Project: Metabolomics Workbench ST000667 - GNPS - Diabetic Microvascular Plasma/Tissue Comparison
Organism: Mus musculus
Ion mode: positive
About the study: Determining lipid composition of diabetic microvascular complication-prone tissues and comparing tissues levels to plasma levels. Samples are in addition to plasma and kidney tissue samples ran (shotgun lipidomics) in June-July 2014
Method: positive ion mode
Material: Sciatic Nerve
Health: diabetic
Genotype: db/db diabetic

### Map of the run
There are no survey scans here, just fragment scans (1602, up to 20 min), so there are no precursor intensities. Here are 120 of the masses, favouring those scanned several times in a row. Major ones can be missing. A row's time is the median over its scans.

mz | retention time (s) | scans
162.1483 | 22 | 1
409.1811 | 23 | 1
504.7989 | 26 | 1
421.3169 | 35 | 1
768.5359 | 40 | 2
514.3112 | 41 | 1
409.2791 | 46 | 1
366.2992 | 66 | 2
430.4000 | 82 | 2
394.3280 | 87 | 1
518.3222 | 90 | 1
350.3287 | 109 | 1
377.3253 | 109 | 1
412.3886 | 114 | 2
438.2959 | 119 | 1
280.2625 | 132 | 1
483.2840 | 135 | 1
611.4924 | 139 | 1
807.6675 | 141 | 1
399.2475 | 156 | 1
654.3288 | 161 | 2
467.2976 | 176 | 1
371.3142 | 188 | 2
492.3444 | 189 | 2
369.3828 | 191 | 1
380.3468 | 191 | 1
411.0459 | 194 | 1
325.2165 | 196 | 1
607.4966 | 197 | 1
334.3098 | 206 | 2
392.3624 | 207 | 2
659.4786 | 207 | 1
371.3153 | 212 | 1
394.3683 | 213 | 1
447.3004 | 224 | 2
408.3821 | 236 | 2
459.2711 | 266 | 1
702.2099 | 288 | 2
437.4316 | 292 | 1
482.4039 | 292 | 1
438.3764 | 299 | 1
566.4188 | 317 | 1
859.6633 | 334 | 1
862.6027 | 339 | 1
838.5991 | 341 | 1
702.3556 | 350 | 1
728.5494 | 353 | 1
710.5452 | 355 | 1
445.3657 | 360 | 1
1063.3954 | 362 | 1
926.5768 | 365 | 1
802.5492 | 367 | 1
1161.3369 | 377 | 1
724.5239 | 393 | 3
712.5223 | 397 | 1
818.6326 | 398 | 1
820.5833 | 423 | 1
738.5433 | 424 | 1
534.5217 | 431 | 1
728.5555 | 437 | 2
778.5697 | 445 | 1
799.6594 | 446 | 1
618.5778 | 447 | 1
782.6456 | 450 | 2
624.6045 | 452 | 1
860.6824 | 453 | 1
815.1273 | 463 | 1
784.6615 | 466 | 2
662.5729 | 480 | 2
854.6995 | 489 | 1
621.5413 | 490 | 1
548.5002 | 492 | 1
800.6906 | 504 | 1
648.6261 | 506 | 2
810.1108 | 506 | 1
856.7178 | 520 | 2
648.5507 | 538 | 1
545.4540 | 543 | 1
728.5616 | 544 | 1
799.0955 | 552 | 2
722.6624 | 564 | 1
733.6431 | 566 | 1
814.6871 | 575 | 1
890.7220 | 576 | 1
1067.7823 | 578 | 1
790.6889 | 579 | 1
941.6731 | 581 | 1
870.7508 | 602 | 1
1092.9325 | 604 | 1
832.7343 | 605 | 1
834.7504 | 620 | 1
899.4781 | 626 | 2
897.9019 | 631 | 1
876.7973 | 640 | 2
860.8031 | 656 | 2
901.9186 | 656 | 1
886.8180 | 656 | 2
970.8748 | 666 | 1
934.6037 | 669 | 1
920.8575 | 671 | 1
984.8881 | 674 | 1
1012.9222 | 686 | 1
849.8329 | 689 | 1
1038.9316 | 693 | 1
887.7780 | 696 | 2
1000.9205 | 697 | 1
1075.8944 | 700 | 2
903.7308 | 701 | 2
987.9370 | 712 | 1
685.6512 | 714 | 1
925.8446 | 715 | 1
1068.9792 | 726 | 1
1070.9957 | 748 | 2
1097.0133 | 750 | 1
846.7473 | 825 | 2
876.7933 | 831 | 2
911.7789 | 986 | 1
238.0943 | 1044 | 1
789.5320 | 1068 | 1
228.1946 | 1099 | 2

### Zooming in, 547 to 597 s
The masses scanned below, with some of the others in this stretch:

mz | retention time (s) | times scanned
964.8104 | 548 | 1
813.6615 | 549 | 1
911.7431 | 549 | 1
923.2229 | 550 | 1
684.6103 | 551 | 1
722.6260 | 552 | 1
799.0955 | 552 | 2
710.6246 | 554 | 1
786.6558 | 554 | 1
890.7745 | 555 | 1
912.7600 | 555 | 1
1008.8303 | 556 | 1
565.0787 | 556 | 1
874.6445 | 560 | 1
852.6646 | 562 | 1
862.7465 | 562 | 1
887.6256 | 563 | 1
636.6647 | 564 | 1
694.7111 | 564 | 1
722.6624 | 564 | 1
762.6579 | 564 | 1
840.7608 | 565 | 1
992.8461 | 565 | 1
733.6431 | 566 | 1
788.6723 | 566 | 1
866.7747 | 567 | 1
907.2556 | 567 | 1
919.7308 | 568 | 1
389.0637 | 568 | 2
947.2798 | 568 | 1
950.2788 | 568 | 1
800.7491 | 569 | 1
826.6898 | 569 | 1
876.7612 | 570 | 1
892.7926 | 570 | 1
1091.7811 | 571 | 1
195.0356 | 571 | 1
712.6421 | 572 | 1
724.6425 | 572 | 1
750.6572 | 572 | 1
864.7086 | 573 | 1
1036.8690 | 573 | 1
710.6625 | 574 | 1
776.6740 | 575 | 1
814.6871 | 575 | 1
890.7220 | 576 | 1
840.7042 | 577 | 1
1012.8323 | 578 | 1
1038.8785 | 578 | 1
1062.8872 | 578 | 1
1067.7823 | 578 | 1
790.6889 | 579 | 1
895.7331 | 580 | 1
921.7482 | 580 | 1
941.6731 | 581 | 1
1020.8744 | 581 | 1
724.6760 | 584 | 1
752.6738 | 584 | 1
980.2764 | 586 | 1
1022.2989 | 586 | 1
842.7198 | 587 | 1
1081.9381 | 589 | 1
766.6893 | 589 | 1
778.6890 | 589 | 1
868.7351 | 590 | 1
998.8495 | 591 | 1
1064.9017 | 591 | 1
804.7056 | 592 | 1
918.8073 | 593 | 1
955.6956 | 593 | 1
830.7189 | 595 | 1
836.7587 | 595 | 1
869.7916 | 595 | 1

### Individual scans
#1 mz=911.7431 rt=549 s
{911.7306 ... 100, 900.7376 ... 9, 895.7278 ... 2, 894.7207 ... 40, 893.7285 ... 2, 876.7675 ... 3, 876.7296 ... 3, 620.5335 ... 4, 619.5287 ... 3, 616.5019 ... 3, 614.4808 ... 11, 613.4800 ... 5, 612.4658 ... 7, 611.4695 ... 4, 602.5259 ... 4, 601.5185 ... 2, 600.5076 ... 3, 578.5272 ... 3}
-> Tentative composition C57H100NO7+. The selected precursor is its M+1 isotope peak.

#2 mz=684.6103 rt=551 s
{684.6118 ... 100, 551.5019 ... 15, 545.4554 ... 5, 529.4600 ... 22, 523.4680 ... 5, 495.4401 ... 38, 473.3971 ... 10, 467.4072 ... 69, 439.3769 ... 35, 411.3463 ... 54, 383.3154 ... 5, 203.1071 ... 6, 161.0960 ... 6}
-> Level 3: TG 38:0 | C41H78O6 | [M+NH4]+.
Assigned peaks: 161.0960 = C11H13O+ | 203.1071 = C13H15O2+ | 383.3154 = C23H43O4+ | 411.3463 = C25H47O4+ | 439.3769 = C27H51O4+ | 467.4072 = C29H55O4+ | 495.4401 = C31H59O4+ | 551.5019 = C35H67O4+ | 684.6118 = C41H82NO6+ (precursor)

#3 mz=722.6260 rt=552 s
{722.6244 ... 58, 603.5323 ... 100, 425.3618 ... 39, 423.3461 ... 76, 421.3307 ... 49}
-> Ranked ion formulas (unconfirmed): C44H84NO6+, score 0.88. If C44H84NO6+: fragments: 603.5323 C39H71O4+, 425.3618 C26H49O4+, 423.3461 C26H47O4+, 421.3307 C26H45O4+. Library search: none.

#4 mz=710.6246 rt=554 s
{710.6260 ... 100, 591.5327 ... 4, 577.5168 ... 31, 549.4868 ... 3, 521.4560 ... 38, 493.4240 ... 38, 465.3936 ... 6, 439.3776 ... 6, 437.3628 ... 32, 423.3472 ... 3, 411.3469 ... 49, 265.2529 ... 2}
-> Lipid: TG 40:1 (C43H80O6, [M+NH4]+).
Assigned peaks: 265.2529 = C18H33O+ | 411.3469 = C25H47O4+ | 423.3472 = C26H47O4+ | 437.3628 = C27H49O4+ | 439.3776 = C27H51O4+ | 465.3936 = C29H53O4+ | 493.4240 = C31H57O4+ | 521.4560 = C33H61O4+ | 549.4868 = C35H65O4+ | 577.5168 = C37H69O4+ | 591.5327 = C38H71O4+ | 710.6260 = C43H84NO6+ (precursor)

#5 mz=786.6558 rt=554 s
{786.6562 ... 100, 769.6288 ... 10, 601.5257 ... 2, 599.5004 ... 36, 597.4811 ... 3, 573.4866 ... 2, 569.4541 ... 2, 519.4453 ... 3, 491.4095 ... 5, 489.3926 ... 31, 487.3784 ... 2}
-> Lipid: TG 46:5 (C49H84O6, [M+NH4]+).
Assigned peaks: 487.3784 = C31H51O4+ | 489.3926 = C31H53O4+ | 491.4095 = C31H55O4+ | 569.4541 = C37H61O4+ | 573.4866 = C37H65O4+ | 599.5004 = C39H67O4+ | 786.6562 = C49H88NO6+ (precursor)

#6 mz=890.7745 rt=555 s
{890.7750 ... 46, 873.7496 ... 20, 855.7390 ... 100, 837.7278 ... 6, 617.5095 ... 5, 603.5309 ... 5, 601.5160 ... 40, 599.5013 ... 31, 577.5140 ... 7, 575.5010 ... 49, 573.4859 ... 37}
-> Tentative composition C55H104NO7+.
Assigned peaks: 573.4859 = C37H65O4+ | 575.5010 = C37H67O4+ | 601.5160 = C39H69O4+ | 855.7390 = C55H99O6+ loss of H2O + NH3 | 873.7496 = C55H101O7+ loss of NH3 | 890.7750 = C55H104NO7+ (precursor)

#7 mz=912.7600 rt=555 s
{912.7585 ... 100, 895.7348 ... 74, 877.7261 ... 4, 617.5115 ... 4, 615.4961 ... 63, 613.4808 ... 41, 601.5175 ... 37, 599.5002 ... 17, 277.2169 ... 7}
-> Tentative: TG 54:6;O (C57H98O7, [M+NH4]+).
Assigned peaks: 277.2169 = C18H29O2+ | 601.5175 = C39H69O4+ | 613.4808 = C39H65O5+ | 615.4961 = C39H67O5+ | 895.7348 = C57H99O7+ loss of NH3 | 912.7585 = C57H102NO7+ (precursor)

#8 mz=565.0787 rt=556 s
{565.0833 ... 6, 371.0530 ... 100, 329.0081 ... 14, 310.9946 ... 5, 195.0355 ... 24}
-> Ranked ion formulas (unconfirmed): C16H27N2O16P2+, score 0.11. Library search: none.

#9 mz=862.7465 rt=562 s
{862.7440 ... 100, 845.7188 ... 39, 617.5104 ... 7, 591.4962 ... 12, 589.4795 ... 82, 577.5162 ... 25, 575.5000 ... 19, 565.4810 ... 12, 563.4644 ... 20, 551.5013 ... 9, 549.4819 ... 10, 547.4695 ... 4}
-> Ion C53H100NO7+, likely [M+NH4]+ of C53H96O7; structure open.
Assigned peaks: 547.4695 = C35H63O4+ | 551.5013 = C35H67O4+ | 563.4644 = C35H63O5+ | 565.4810 = C35H65O5+ | 577.5162 = C37H69O4+ | 589.4795 = C37H65O5+ | 591.4962 = C37H67O5+ | 617.5104 = C39H69O5+ | 845.7188 = C53H97O7+ loss of NH3 | 862.7440 = C53H100NO7+ (precursor)

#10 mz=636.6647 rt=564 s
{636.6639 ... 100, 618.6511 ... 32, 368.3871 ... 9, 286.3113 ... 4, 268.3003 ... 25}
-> Composition C42H86NO2+; not identified further.
Assigned peaks: 268.3003 = C18H38N+ | 286.3113 = C18H40NO+ | 368.3871 = C24H50NO+ | 636.6639 = C42H86NO2+ (precursor)

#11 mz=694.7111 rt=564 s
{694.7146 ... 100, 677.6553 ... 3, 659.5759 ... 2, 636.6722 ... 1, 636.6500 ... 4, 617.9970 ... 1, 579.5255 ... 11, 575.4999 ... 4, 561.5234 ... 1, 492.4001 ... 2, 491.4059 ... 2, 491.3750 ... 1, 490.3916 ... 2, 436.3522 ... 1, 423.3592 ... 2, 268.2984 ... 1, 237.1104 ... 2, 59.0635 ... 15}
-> Likely inorganic or metal-containing ion. A better scan would help confirm this.

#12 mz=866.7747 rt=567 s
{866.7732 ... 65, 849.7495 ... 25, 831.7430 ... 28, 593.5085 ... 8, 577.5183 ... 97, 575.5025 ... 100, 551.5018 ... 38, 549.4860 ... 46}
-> Neutral losses: NH3 to 849.7495, H2O + NH3 to 831.7430. No confident formula. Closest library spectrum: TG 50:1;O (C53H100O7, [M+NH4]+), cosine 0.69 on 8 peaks; too weak to name it.

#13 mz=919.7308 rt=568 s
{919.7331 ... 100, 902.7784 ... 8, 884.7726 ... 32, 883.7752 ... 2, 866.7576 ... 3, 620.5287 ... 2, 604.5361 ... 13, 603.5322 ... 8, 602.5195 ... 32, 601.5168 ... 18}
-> Composition C57H100NaO7+; not identified further. Another ion of the same compound would help confirm this.

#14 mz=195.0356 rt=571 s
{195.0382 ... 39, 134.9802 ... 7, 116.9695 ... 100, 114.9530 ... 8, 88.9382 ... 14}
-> Likely inorganic or metal-containing ion.

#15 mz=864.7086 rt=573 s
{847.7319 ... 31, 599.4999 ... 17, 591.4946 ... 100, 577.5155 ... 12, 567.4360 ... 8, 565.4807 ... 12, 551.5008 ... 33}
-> Tentative composition C55H94NO6+. A better scan would help confirm this.

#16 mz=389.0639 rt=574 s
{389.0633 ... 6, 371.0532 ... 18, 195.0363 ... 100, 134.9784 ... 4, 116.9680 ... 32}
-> Possibly a dimer of the ion at 195.0363. No confident formula. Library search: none.

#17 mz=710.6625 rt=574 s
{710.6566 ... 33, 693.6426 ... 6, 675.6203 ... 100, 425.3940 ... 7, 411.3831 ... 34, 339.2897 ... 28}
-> Composition C44H88NO5+; not identified further.

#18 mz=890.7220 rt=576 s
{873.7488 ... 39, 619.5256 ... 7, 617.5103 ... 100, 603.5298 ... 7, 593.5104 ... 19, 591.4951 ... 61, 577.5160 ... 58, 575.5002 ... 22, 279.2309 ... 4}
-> Tentative composition C57H96NO6+. A better scan would help confirm this.

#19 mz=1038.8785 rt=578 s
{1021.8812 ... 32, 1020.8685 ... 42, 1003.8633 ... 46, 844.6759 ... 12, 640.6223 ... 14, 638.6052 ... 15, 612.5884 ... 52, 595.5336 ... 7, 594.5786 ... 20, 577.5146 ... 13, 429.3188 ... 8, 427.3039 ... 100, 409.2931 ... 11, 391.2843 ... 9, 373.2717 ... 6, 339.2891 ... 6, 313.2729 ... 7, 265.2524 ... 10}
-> Tentative composition C62H120NO10+. A better scan would help confirm this.
Assigned peaks: 265.2524 = C18H33O+ | 313.2729 = C19H37O3+ | 339.2891 = C21H39O3+ | 373.2717 = C24H37O3+ | 391.2843 = C24H39O4+ | 409.2931 = C24H41O5+ | 427.3039 = C24H43O6+ | 429.3188 = C24H45O6+ | 594.5786 = C38H76NO3+ | 595.5336 = C37H71O5+ | 612.5884 = C42H76O2+• | 638.6052 = C40H80NO4+ | 640.6223 = C40H82NO4+

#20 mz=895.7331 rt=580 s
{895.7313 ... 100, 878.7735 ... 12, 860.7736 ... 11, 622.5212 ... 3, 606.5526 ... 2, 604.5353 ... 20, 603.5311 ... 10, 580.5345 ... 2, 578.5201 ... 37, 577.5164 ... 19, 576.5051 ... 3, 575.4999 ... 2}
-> Composition C55H100NaO7+; not identified further. Another ion of the same compound would help confirm this.

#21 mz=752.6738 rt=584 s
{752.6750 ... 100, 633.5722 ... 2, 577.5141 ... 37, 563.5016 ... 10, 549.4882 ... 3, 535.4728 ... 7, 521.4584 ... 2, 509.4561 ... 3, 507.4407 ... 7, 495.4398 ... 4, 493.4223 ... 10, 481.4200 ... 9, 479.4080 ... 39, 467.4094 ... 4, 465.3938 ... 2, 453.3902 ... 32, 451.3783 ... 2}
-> Level 3: TG 43:1 | C46H86O6 | [M+NH4]+.
Assigned peaks: 451.3783 = C28H51O4+ | 465.3938 = C29H53O4+ | 467.4094 = C29H55O4+ | 479.4080 = C30H55O4+ | 495.4398 = C31H59O4+ | 507.4407 = C32H59O4+ | 509.4561 = C32H61O4+ | 521.4584 = C33H61O4+ | 535.4728 = C34H63O4+ | 549.4882 = C35H65O4+ | 563.5016 = C36H67O4+ | 752.6750 = C46H90NO6+ (precursor)

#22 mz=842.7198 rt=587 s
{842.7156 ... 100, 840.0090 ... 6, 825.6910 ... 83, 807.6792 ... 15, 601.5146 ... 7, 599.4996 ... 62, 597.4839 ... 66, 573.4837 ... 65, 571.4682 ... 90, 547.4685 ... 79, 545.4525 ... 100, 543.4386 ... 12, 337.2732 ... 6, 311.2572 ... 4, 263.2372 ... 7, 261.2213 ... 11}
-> Level 3: TG 50:5 | C53H92O6 | [M+NH4]+.
Assigned peaks: 261.2213 = C18H29O+ | 263.2372 = C18H31O+ | 311.2572 = C19H35O3+ | 337.2732 = C21H37O3+ | 543.4386 = C35H59O4+ | 842.7156 = C53H96NO6+ (precursor)

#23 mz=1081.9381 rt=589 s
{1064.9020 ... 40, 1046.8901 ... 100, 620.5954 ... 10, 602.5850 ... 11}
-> Ion C64H125N2O10+, likely [M+NH4]+ of C64H121NO10; structure open.
Assigned peaks: 602.5850 = C40H76NO2+ | 620.5954 = C40H78NO3+ | 1046.8901 = C64H120NO9+ loss of H2O + NH3 | 1064.9020 = C64H122NO10+ loss of NH3
Ranked candidates for C64H121NO10 [M+NH4]+: CCCCCCCCCCCCCC=CC(O)C(COC1OC(CO)C(O)C(O)C1O)NC(=O)CCCCCCCCCC=CCCCCCCCCCCCCCCOC(=O)CCCCCCCCCCCCC, p=0.09 | CCCCCCC=CCCCCCCCCCC(=O)OC1C(OCC(NC(=O)C(O)CCCCCCCCCCCCCCCCCCCC)C(O)C=CCCCCCCCCCCCCC)OC(CO)C(O)C1O, p=0.05 | CCCCCCCCC=CCCCCCCCC(=O)OCCCCCCCCCCCCCCCCCCCCCCCCCC(=O)NC(COC1OC(CO)C(O)C(O)C1O)C(O)C=CCCCCCCCCC, p=0.04 | CCCCCCCCC=CCCCCCCCC(=O)OCCCCCCCCCCCCCCCCCCCCCC(=O)NC(COC1OC(CO)C(O)C(O)C1O)C(O)C=CCCCCCCCCCCCCC (in silico), p=0.04 | CCCCCCCCC=CCCCCCCCC(=O)OCCCCCCCCCCCCCCCCCCCCCCCC(=O)NC(COC1OC(CO)C(O)C(O)C1O)C(O)C=CCCCCCCCCCCC (in silico), p=0.03 | other, p=0.75

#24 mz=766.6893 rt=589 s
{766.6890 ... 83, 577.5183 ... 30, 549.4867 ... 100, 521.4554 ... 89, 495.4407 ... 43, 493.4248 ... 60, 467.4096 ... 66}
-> triacylglycerol; TG 44:1; C47H88O6; [M+NH4]+.
Assigned peaks: 467.4096 = C29H55O4+ | 493.4248 = C31H57O4+ | 495.4407 = C31H59O4+ | 521.4554 = C33H61O4+ | 549.4867 = C35H65O4+ | 577.5183 = C37H69O4+ | 766.6890 = C47H92NO6+ (precursor)

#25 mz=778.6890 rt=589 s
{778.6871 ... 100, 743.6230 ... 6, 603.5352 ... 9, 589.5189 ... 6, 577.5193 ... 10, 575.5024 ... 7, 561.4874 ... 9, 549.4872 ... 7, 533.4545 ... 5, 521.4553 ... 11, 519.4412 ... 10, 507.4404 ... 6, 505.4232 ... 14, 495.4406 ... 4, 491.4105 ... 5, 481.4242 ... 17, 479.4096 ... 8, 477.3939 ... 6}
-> [M+NH4]+ of TG 45:2, C48H88O6 (rule-based lipid annotation).
Assigned peaks: 477.3939 = C30H53O4+ | 479.4096 = C30H55O4+ | 481.4242 = C30H57O4+ | 491.4105 = C31H55O4+ | 495.4406 = C31H59O4+ | 505.4232 = C32H57O4+ | 507.4404 = C32H59O4+ | 519.4412 = C33H59O4+ | 521.4553 = C33H61O4+ | 533.4545 = C34H61O4+ | 549.4872 = C35H65O4+ | 561.4874 = C36H65O4+ | 575.5024 = C37H67O4+ | 577.5193 = C37H69O4+ | 589.5189 = C38H69O4+ | 603.5352 = C39H71O4+ | 778.6871 = C48H92NO6+ (precursor)

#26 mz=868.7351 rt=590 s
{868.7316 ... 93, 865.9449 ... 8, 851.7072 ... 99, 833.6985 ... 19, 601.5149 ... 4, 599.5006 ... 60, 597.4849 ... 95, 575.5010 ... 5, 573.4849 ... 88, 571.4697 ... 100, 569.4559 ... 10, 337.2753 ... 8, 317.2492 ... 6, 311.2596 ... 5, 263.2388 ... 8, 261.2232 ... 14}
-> triacylglycerol; TG 52:6; C55H94O6; [M+NH4]+.
Assigned peaks: 261.2232 = C18H29O+ | 263.2388 = C18H31O+ | 311.2596 = C19H35O3+ | 317.2492 = C21H33O2+ | 337.2753 = C21H37O3+ | 569.4559 = C37H61O4+ | 571.4697 = C37H63O4+ | 573.4849 = C37H65O4+ | 575.5010 = C37H67O4+ | 597.4849 = C39H65O4+ | 599.5006 = C39H67O4+ | 833.6985 = C55H93O5+ loss of H2O + NH3 | 868.7316 = C55H98NO6+ (precursor)

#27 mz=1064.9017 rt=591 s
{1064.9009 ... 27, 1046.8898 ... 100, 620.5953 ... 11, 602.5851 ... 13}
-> Ion C64H122NO10+, likely [M+H]+ of C64H121NO10; structure open. Class: Sphingolipids.
Assigned peaks: 602.5851 = C40H76NO2+ | 620.5953 = C40H78NO3+ | 1046.8898 = C64H120NO9+ loss of H2O | 1064.9009 = C64H122NO10+ (precursor)
Ranked candidates for C64H121NO10 [M+H]+: CCCCCCC=CCCCCCCCCCC(=O)OC1C(OCC(NC(=O)C(O)CCCCCCCCCCCCCCCCCCCC)C(O)C=CCCCCCCCCCCCCC)OC(CO)C(O)C1O, p=0.29 | other, p=0.71

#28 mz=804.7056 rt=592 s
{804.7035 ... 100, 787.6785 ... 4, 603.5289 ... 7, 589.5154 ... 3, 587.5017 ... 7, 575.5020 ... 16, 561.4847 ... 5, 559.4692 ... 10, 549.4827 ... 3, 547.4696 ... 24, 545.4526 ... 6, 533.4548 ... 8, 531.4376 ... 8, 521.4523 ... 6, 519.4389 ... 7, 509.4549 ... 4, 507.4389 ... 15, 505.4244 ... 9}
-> Lipid: TG 47:3 (C50H90O6, [M+NH4]+).
Assigned peaks: 505.4244 = C32H57O4+ | 507.4389 = C32H59O4+ | 509.4549 = C32H61O4+ | 519.4389 = C33H59O4+ | 533.4548 = C34H61O4+ | 547.4696 = C35H63O4+ | 559.4692 = C36H63O4+ | 561.4847 = C36H65O4+ | 575.5020 = C37H67O4+ | 587.5017 = C38H67O4+ | 787.6785 = C50H91O6+ loss of NH3 | 804.7035 = C50H94NO6+ (precursor)

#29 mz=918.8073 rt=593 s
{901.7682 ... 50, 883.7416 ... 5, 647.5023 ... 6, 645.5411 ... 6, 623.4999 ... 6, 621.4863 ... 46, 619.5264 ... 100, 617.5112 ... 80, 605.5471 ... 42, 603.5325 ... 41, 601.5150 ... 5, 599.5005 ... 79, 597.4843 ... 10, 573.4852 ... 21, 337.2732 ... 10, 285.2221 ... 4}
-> Tentative composition C57H108NO7+.
Assigned peaks: 285.2221 = C20H29O+ | 337.2732 = C21H37O3+ | 573.4852 = C37H65O4+ | 603.5325 = C39H71O4+ | 605.5471 = C39H73O4+ | 617.5112 = C39H69O5+ | 619.5264 = C39H71O5+

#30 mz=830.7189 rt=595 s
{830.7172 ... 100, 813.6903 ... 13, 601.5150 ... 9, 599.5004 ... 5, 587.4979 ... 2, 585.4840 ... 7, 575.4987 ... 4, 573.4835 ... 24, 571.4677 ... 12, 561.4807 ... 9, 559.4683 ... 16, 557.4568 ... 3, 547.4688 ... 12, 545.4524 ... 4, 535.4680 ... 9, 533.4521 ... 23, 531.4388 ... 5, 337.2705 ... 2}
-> Level 4: C52H96NO6+.
Assigned peaks: 531.4388 = C34H59O4+ | 557.4568 = C36H61O4+ | 599.5004 = C39H67O4+ | 830.7172 = C52H96NO6+ (precursor)

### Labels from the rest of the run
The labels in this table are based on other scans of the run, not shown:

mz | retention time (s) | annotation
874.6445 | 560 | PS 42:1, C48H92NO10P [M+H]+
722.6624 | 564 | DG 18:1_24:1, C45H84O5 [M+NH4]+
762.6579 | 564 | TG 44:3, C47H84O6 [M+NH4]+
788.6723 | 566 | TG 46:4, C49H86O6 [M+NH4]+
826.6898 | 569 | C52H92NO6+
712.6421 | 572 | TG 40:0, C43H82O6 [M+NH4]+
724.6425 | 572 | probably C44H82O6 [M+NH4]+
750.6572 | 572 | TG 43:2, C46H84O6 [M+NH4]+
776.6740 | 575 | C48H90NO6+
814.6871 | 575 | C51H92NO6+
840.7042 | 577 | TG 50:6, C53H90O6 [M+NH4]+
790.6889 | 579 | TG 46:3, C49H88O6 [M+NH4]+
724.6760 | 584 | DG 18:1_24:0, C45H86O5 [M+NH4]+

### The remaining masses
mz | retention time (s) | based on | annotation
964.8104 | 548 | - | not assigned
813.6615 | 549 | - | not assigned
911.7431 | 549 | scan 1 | perhaps an isotope peak of C57H100NO7+
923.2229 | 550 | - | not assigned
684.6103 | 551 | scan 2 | TG 38:0, C41H78O6 [M+NH4]+
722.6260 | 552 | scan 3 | not assigned
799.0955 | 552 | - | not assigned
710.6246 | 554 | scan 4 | TG 40:1, C43H80O6 [M+NH4]+
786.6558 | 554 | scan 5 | TG 46:5, C49H84O6 [M+NH4]+
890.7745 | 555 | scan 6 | tentatively C55H104NO7+
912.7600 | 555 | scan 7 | tentatively TG 54:6;O or an isomer, C57H98O7 [M+NH4]+
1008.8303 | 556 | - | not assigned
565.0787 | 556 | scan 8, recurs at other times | not assigned (perhaps background, or a peak's tail)
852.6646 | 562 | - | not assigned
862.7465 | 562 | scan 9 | probably C53H96O7 [M+NH4]+
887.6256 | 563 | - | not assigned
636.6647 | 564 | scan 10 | C42H86NO2+
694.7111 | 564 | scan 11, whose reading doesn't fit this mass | not assigned
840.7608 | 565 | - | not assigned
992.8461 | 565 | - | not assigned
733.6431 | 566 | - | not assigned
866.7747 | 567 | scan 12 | not assigned
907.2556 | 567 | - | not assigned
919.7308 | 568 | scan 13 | probably C57H100NaO7+
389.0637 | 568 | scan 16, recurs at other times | not assigned (perhaps background, or a peak's tail)
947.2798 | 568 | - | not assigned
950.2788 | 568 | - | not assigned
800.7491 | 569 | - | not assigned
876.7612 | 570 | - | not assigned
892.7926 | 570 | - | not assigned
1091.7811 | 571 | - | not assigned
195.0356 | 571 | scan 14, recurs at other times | probably an inorganic or metal-containing ion (perhaps background, or a peak's tail)
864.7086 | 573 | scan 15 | tentatively C55H94NO6+
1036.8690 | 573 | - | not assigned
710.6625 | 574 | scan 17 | probably C44H88NO5+
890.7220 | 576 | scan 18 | tentatively C57H96NO6+
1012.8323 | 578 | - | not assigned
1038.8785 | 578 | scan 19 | tentatively C62H120NO10+
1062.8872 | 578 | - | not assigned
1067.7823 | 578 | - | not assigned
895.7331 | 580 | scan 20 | probably C55H100NaO7+
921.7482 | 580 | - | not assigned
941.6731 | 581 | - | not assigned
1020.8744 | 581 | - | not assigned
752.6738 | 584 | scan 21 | TG 43:1, C46H86O6 [M+NH4]+
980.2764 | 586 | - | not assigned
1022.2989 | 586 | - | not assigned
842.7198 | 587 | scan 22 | TG 50:5, C53H92O6 [M+NH4]+
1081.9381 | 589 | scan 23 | probably C64H121NO10 [M+NH4]+
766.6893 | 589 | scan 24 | TG 44:1, C47H88O6 [M+NH4]+
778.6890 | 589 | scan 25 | TG 45:2, C48H88O6 [M+NH4]+
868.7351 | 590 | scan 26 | TG 52:6, C55H94O6 [M+NH4]+
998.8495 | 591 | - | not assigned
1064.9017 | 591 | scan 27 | probably C64H121NO10 [M+H]+
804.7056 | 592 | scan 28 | TG 47:3, C50H90O6 [M+NH4]+
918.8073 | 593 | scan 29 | tentatively C57H108NO7+
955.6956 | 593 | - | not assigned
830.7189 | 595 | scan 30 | C52H96NO6+
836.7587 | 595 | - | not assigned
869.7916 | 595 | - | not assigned